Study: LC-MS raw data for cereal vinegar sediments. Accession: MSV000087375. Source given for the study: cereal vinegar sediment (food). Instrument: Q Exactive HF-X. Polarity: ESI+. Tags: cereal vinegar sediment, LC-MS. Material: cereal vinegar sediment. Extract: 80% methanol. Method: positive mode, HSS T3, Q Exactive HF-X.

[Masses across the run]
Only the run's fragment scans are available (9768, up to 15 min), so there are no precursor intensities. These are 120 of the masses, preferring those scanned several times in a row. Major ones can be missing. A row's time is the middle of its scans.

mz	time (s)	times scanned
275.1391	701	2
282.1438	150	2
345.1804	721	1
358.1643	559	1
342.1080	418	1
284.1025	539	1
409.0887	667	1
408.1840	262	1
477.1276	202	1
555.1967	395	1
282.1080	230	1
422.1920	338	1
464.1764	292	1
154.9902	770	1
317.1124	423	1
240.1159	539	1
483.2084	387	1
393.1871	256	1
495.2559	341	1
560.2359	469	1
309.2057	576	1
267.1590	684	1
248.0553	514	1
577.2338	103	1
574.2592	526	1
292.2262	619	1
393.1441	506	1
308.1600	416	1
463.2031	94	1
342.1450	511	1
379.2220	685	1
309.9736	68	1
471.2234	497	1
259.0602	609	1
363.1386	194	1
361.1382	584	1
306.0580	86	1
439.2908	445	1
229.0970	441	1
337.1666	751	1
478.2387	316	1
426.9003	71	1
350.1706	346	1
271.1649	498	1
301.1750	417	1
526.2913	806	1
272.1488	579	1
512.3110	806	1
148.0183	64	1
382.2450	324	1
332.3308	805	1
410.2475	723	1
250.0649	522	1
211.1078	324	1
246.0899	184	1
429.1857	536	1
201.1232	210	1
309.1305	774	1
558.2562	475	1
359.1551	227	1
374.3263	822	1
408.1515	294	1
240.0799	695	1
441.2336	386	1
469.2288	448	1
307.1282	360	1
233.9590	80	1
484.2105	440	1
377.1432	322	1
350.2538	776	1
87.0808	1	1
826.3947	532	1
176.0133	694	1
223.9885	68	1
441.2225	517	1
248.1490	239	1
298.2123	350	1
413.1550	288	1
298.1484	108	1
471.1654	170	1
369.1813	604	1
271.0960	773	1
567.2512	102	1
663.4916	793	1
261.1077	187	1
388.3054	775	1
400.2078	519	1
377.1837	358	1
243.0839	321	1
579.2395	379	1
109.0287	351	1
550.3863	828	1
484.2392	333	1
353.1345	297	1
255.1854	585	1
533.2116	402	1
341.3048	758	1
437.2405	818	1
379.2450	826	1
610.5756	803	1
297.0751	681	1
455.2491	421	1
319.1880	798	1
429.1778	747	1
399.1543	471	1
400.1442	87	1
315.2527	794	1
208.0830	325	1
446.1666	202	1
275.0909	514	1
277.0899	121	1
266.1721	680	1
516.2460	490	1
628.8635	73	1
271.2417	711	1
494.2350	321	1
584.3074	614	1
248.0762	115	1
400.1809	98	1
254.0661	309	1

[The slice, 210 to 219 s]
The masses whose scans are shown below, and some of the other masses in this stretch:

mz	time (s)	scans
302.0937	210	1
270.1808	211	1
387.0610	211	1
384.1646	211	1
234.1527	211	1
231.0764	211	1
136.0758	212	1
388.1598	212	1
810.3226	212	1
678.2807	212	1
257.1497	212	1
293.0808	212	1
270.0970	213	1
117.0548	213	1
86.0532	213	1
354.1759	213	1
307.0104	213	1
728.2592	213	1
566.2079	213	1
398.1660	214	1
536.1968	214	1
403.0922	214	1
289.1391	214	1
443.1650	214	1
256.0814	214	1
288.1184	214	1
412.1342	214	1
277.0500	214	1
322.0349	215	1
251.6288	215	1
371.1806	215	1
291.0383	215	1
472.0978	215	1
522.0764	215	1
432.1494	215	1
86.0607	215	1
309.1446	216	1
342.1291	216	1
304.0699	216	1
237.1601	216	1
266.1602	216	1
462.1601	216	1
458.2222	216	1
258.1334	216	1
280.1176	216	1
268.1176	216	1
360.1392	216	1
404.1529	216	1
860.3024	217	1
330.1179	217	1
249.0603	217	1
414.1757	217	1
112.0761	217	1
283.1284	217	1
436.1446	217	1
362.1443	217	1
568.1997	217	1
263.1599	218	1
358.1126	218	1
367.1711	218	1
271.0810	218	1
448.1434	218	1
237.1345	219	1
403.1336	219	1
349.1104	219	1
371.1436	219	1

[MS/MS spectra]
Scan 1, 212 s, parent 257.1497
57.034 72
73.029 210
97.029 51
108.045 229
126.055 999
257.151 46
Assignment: Assigned product ions: 126.055 C6H8NO2+, 108.045 C6H6NO+. Best ion formula, uncertain: C12H21N2O4+.

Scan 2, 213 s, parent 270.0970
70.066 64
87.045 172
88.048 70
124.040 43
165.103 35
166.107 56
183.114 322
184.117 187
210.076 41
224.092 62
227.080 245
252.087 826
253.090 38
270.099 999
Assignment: Fragments: 252.087 C12H14NO5+, 87.045 C4H7O2+. C12H16NO6+; most likely C12H15NO6 as [M+H]+. No structure assigned. Likely class: Carboxylic acids and derivatives.

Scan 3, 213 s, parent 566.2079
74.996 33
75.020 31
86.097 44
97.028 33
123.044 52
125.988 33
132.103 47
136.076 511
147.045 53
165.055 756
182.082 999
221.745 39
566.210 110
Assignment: Assigned product ions: 182.082 C9H12NO3+, 165.055 C9H9O3+. The ion is best explained as C23H36NO15+.

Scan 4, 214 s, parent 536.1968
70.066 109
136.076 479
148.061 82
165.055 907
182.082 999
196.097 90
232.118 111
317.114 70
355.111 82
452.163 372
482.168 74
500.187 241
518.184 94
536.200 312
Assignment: Fragments: 452.163 C17H20F2N9O4+, 182.082 C9H12NO3+, 165.055 C9H9O3+, 136.076 C8H10NO+. Ion C22H25F3N9O4+; neutral C22H24F3N9O4, RDBE 14; structure open.

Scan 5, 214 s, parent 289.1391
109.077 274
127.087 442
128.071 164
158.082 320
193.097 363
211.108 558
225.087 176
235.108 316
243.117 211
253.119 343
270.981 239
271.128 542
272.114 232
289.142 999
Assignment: Assigned product ions: 253.119 C12H17N2O4+, 235.108 C12H15N2O3+, 211.108 C10H15N2O3+, 193.097 C10H13N2O2+, 158.082 C7H12NO3+, 127.087 C6H11N2O+. Ion formula C12H21N2O6+; adduct and structure open.

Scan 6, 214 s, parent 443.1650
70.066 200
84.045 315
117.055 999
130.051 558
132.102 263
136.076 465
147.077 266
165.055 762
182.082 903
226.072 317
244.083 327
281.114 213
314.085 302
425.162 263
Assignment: Mass differences fit C6H10O5 to 281.114. By mass alone: 147.077 C5H11N2O3+, 136.076 C8H10NO+, 130.051 C5H8NO3+, 117.055 C5H9O3+, 84.045 C4H6NO+. Candidate ion formulas, none certain: C19H27N2O10+, score 0.18.

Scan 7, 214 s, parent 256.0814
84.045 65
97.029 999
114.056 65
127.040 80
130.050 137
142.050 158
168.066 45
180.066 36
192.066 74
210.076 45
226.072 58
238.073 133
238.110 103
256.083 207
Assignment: Peaks explained: 142.050 C6H8NO3+, 97.029 C5H5O2+. Ion formula C11H14NO6+; adduct and structure open. Likely class: Carboxylic acids and derivatives.

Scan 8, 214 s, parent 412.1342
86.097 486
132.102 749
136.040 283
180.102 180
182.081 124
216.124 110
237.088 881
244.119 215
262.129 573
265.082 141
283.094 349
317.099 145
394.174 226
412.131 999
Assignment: Mass differences fit C5H7NO3 to 283.094. By mass alone: 132.102 C6H14NO2+, 86.097 C5H12N+.

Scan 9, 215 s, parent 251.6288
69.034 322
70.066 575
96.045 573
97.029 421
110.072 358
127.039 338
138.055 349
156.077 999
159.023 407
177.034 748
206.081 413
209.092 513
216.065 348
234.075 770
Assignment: No confident match or formula.

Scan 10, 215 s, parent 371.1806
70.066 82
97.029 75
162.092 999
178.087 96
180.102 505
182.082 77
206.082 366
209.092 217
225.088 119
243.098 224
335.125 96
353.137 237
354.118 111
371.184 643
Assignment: Ion formula C17H27N2O7+; adduct and structure open. Another ion of the same compound would help confirm this.

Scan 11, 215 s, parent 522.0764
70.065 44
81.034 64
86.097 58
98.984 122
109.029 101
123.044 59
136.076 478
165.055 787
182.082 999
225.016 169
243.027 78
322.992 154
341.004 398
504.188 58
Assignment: By mass alone: 136.076 C8H10NO+, 123.044 C7H7O2+, 109.029 C6H5O2+, 86.097 C5H12N+, 81.034 C5H5O+.

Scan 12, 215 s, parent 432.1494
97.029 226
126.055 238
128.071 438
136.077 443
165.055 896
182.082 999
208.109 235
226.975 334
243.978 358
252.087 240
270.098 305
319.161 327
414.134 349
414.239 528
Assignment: Mass differences fit C6H10O5 to 270.098, C6H12O6 to 252.087. Best ion formula, uncertain: C18H26NO11+. Another ion of the same compound would help confirm this.

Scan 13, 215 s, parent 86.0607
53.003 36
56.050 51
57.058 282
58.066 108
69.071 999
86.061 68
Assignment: Mass differences fit CO to 58.066.

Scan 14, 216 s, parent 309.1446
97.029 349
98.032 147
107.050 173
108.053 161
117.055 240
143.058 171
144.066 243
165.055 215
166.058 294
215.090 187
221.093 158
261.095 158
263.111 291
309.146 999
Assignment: Best ion formula, uncertain: C15H21N2O5+. Another ion of the same compound would help confirm this.

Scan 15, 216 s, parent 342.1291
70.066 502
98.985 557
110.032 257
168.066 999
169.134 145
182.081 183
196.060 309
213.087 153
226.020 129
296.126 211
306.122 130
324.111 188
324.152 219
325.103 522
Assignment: Mass differences fit NH3 to 325.103, CH2O2 to 296.126, C5H7NO3 to 213.087. Peaks explained: 325.103 C14H17N2O7+, 168.066 C8H10NO3+, 70.066 C4H8N+. C14H20N3O7+; most likely C14H19N3O7 as [M+H]+. No structure assigned.

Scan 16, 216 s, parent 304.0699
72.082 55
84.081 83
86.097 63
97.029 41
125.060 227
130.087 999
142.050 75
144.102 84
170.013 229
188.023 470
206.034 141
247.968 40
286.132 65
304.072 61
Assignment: By mass alone: 144.102 C7H14NO2+, 142.050 C6H8NO3+, 130.087 C6H12NO2+, 125.060 C7H9O2+, 84.081 C5H10N+.

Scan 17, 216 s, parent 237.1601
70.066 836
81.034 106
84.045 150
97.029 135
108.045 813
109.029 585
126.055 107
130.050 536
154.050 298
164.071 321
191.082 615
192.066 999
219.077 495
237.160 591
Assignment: By mass alone: 109.029 C6H5O2+, 108.045 C6H6NO+, 97.029 C5H5O2+, 84.045 C4H6NO+, 70.066 C4H8N+.

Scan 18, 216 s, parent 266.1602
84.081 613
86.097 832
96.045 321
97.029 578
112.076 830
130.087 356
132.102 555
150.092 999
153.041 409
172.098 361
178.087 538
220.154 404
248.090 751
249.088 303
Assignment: Mass differences fit C6H12O6 to 86.097. Candidate ion formulas, none certain: C11H24NO6+, score 0.63. The first would be C11H23NO6 as [M+H]+. Assuming C11H24NO6+: peaks explained: 150.092 C9H12NO+, 132.102 C6H14NO2+, 112.076 C6H10NO+, 97.029 C5H5O2+, 86.097 C5H12N+, 84.081 C5H10N+.

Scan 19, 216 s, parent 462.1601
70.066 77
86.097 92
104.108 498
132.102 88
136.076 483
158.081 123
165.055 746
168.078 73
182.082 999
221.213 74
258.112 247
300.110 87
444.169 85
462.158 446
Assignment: By mass alone: 158.081 C7H12NO3+, 136.076 C8H10NO+, 104.108 C5H14NO+, 86.097 C5H12N+, 70.066 C4H8N+.

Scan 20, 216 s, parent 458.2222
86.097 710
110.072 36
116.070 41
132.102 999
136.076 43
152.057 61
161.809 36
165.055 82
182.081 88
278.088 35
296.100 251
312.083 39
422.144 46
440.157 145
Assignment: By mass alone: 132.102 C6H14NO2+, 86.097 C5H12N+.

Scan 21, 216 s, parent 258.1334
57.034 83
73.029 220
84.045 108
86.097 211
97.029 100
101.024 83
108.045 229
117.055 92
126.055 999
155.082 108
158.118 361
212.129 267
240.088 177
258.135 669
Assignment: Peaks explained: 212.129 C11H18NO3+, 158.118 C8H16NO2+, 126.055 C6H8NO2+, 108.045 C6H6NO+. Ion formula C12H20NO5+; adduct and structure open.

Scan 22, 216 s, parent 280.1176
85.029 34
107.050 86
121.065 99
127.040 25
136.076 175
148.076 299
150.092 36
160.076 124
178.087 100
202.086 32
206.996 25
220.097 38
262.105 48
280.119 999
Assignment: Fragments: 178.087 C10H12NO2+, 160.076 C10H10NO+, 148.076 C9H10NO+, 136.076 C8H10NO+, 121.065 C8H9O+, 107.050 C7H7O+. Ion formula C14H18NO5+; adduct and structure open.

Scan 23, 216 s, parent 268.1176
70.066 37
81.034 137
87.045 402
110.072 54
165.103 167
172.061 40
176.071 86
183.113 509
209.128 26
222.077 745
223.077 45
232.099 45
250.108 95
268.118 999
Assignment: Mass differences fit H2O to 250.108, C2H6O to 222.077. Fragments: 222.077 C11H12NO4+, 87.045 C4H7O2+. Best ion formula, uncertain: C13H18NO5+.

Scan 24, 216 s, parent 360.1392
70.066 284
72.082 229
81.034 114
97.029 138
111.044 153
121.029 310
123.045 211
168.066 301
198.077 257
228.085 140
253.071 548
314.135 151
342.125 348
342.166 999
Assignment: Mass differences fit CH2O2 to 314.135. By mass alone: 168.066 C8H10NO3+, 123.045 C7H7O2+, 111.044 C6H7O2+, 72.082 C4H10N+, 70.066 C4H8N+.

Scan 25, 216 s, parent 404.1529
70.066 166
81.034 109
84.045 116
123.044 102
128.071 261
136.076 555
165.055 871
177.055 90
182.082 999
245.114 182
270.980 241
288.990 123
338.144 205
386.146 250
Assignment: By mass alone: 136.076 C8H10NO+, 128.071 C6H10NO2+, 84.045 C4H6NO+, 81.034 C5H5O+, 70.066 C4H8N+.

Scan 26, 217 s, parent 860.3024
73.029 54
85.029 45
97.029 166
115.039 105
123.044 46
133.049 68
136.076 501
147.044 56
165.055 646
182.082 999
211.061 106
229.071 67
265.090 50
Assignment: By mass alone: 136.076 C8H10NO+, 115.039 C5H7O3+, 97.029 C5H5O2+, 73.029 C3H5O2+.

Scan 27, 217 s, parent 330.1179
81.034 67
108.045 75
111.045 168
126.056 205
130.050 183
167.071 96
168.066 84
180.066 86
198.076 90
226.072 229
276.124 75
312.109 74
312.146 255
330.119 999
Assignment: Mass differences fit H2O to 312.109, C5H8O4 to 198.076, C6H10O5 to 168.066. By mass alone: 168.066 C8H10NO3+, 130.050 C5H8NO3+, 126.056 C6H8NO2+, 111.045 C6H7O2+, 108.045 C6H6NO+.

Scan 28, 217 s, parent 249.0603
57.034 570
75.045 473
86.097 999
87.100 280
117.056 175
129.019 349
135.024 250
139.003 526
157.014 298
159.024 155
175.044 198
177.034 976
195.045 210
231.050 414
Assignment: Mass differences fit H2O to 231.050. By mass alone: 157.014 C6H5O5+, 129.019 C5H5O4+, 117.056 C5H9O3+, 75.045 C3H7O2+.

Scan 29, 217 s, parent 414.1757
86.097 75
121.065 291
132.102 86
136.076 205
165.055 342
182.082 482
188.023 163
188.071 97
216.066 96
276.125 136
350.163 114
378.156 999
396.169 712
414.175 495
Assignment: Mass differences fit 2 H2O to 378.156. Assigned product ions: 378.156 C19H24NO7+, 182.082 C9H12NO3+, 165.055 C9H9O3+, 121.065 C8H9O+. C19H28NO9+; most likely C19H27NO9 as [M+H]+. No structure assigned.

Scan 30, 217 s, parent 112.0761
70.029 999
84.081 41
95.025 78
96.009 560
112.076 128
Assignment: Mass differences fit C3H6 to 70.029. By mass alone: 70.029 C3H4NO+.

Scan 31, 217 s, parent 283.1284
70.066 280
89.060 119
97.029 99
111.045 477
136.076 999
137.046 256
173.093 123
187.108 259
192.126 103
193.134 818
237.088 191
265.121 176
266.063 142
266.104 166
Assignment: Ion formula C13H19N2O5+; adduct and structure open. Another ion of the same compound would help confirm this.

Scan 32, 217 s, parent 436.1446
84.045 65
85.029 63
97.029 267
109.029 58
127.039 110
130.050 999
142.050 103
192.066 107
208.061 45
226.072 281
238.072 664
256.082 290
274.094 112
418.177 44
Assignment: Assigned product ions: 274.094 C11H16NO7+, 256.082 C11H14NO6+, 238.072 C11H12NO5+, 226.072 C10H12NO5+, 130.050 C5H8NO3+, 97.029 C5H5O2+. Ion formula C17H26NO12+; adduct and structure open.

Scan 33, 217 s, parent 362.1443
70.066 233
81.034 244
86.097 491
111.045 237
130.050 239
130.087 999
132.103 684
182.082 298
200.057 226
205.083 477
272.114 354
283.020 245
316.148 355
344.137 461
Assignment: Mass differences fit C6H12O6 to 182.082. By mass alone: 132.103 C6H14NO2+, 130.087 C6H12NO2+, 130.050 C5H8NO3+, 86.097 C5H12N+, 81.034 C5H5O+.

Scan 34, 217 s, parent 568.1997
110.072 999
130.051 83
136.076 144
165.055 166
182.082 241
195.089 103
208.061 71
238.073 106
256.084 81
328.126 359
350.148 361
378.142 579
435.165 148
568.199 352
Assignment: By mass alone: 136.076 C8H10NO+, 130.051 C5H8NO3+, 110.072 C5H8N3+.

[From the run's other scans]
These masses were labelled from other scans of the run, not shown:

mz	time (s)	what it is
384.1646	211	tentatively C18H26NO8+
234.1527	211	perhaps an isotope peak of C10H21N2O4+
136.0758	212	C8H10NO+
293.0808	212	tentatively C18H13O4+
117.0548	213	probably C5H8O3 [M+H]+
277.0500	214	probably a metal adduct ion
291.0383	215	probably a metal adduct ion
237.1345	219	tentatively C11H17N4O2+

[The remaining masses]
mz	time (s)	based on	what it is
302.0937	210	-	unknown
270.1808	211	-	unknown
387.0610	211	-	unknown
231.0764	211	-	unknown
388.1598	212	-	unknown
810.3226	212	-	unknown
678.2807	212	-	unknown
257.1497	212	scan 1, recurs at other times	tentatively C12H21N2O4+ (perhaps background, or a peak's tail)
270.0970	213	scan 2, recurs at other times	probably C12H15NO6 [M+H]+ (perhaps background, or a peak's tail)
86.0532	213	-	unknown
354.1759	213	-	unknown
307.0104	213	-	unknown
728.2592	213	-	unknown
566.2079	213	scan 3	C23H36NO15+
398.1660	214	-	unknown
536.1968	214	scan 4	C22H25F3N9O4+
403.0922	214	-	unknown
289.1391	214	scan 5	C12H21N2O6+
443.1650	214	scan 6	unknown
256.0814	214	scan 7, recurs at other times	C11H14NO6+ (perhaps background, or a peak's tail)
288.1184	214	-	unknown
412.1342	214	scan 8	unknown
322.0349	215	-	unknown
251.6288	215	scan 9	unknown
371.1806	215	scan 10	probably C17H27N2O7+
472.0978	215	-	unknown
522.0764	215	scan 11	unknown
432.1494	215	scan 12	tentatively C18H26NO11+
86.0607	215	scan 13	unknown
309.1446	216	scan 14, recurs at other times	tentatively C15H21N2O5+ (perhaps background, or a peak's tail)
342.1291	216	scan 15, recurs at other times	probably C14H19N3O7 [M+H]+ (perhaps background, or a peak's tail)
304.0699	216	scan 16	unknown
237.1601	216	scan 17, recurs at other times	unknown (perhaps background, or a peak's tail)
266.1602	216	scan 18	unknown
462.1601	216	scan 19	unknown
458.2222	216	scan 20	unknown
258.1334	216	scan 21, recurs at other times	C12H20NO5+ (perhaps background, or a peak's tail)
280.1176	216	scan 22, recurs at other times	C14H18NO5+ (perhaps background, or a peak's tail)
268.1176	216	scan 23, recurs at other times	tentatively C13H18NO5+ (perhaps background, or a peak's tail)
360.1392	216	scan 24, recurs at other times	unknown (perhaps background, or a peak's tail)
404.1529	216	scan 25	unknown
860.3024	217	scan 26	unknown
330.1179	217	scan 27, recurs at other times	unknown (perhaps background, or a peak's tail)
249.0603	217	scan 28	unknown
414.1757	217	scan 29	probably C19H27NO9 [M+H]+
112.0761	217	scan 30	unknown
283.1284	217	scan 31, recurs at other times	probably C13H19N2O5+ (perhaps background, or a peak's tail)
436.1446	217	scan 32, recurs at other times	C17H26NO12+ (perhaps background, or a peak's tail)
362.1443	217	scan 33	unknown
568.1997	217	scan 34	unknown
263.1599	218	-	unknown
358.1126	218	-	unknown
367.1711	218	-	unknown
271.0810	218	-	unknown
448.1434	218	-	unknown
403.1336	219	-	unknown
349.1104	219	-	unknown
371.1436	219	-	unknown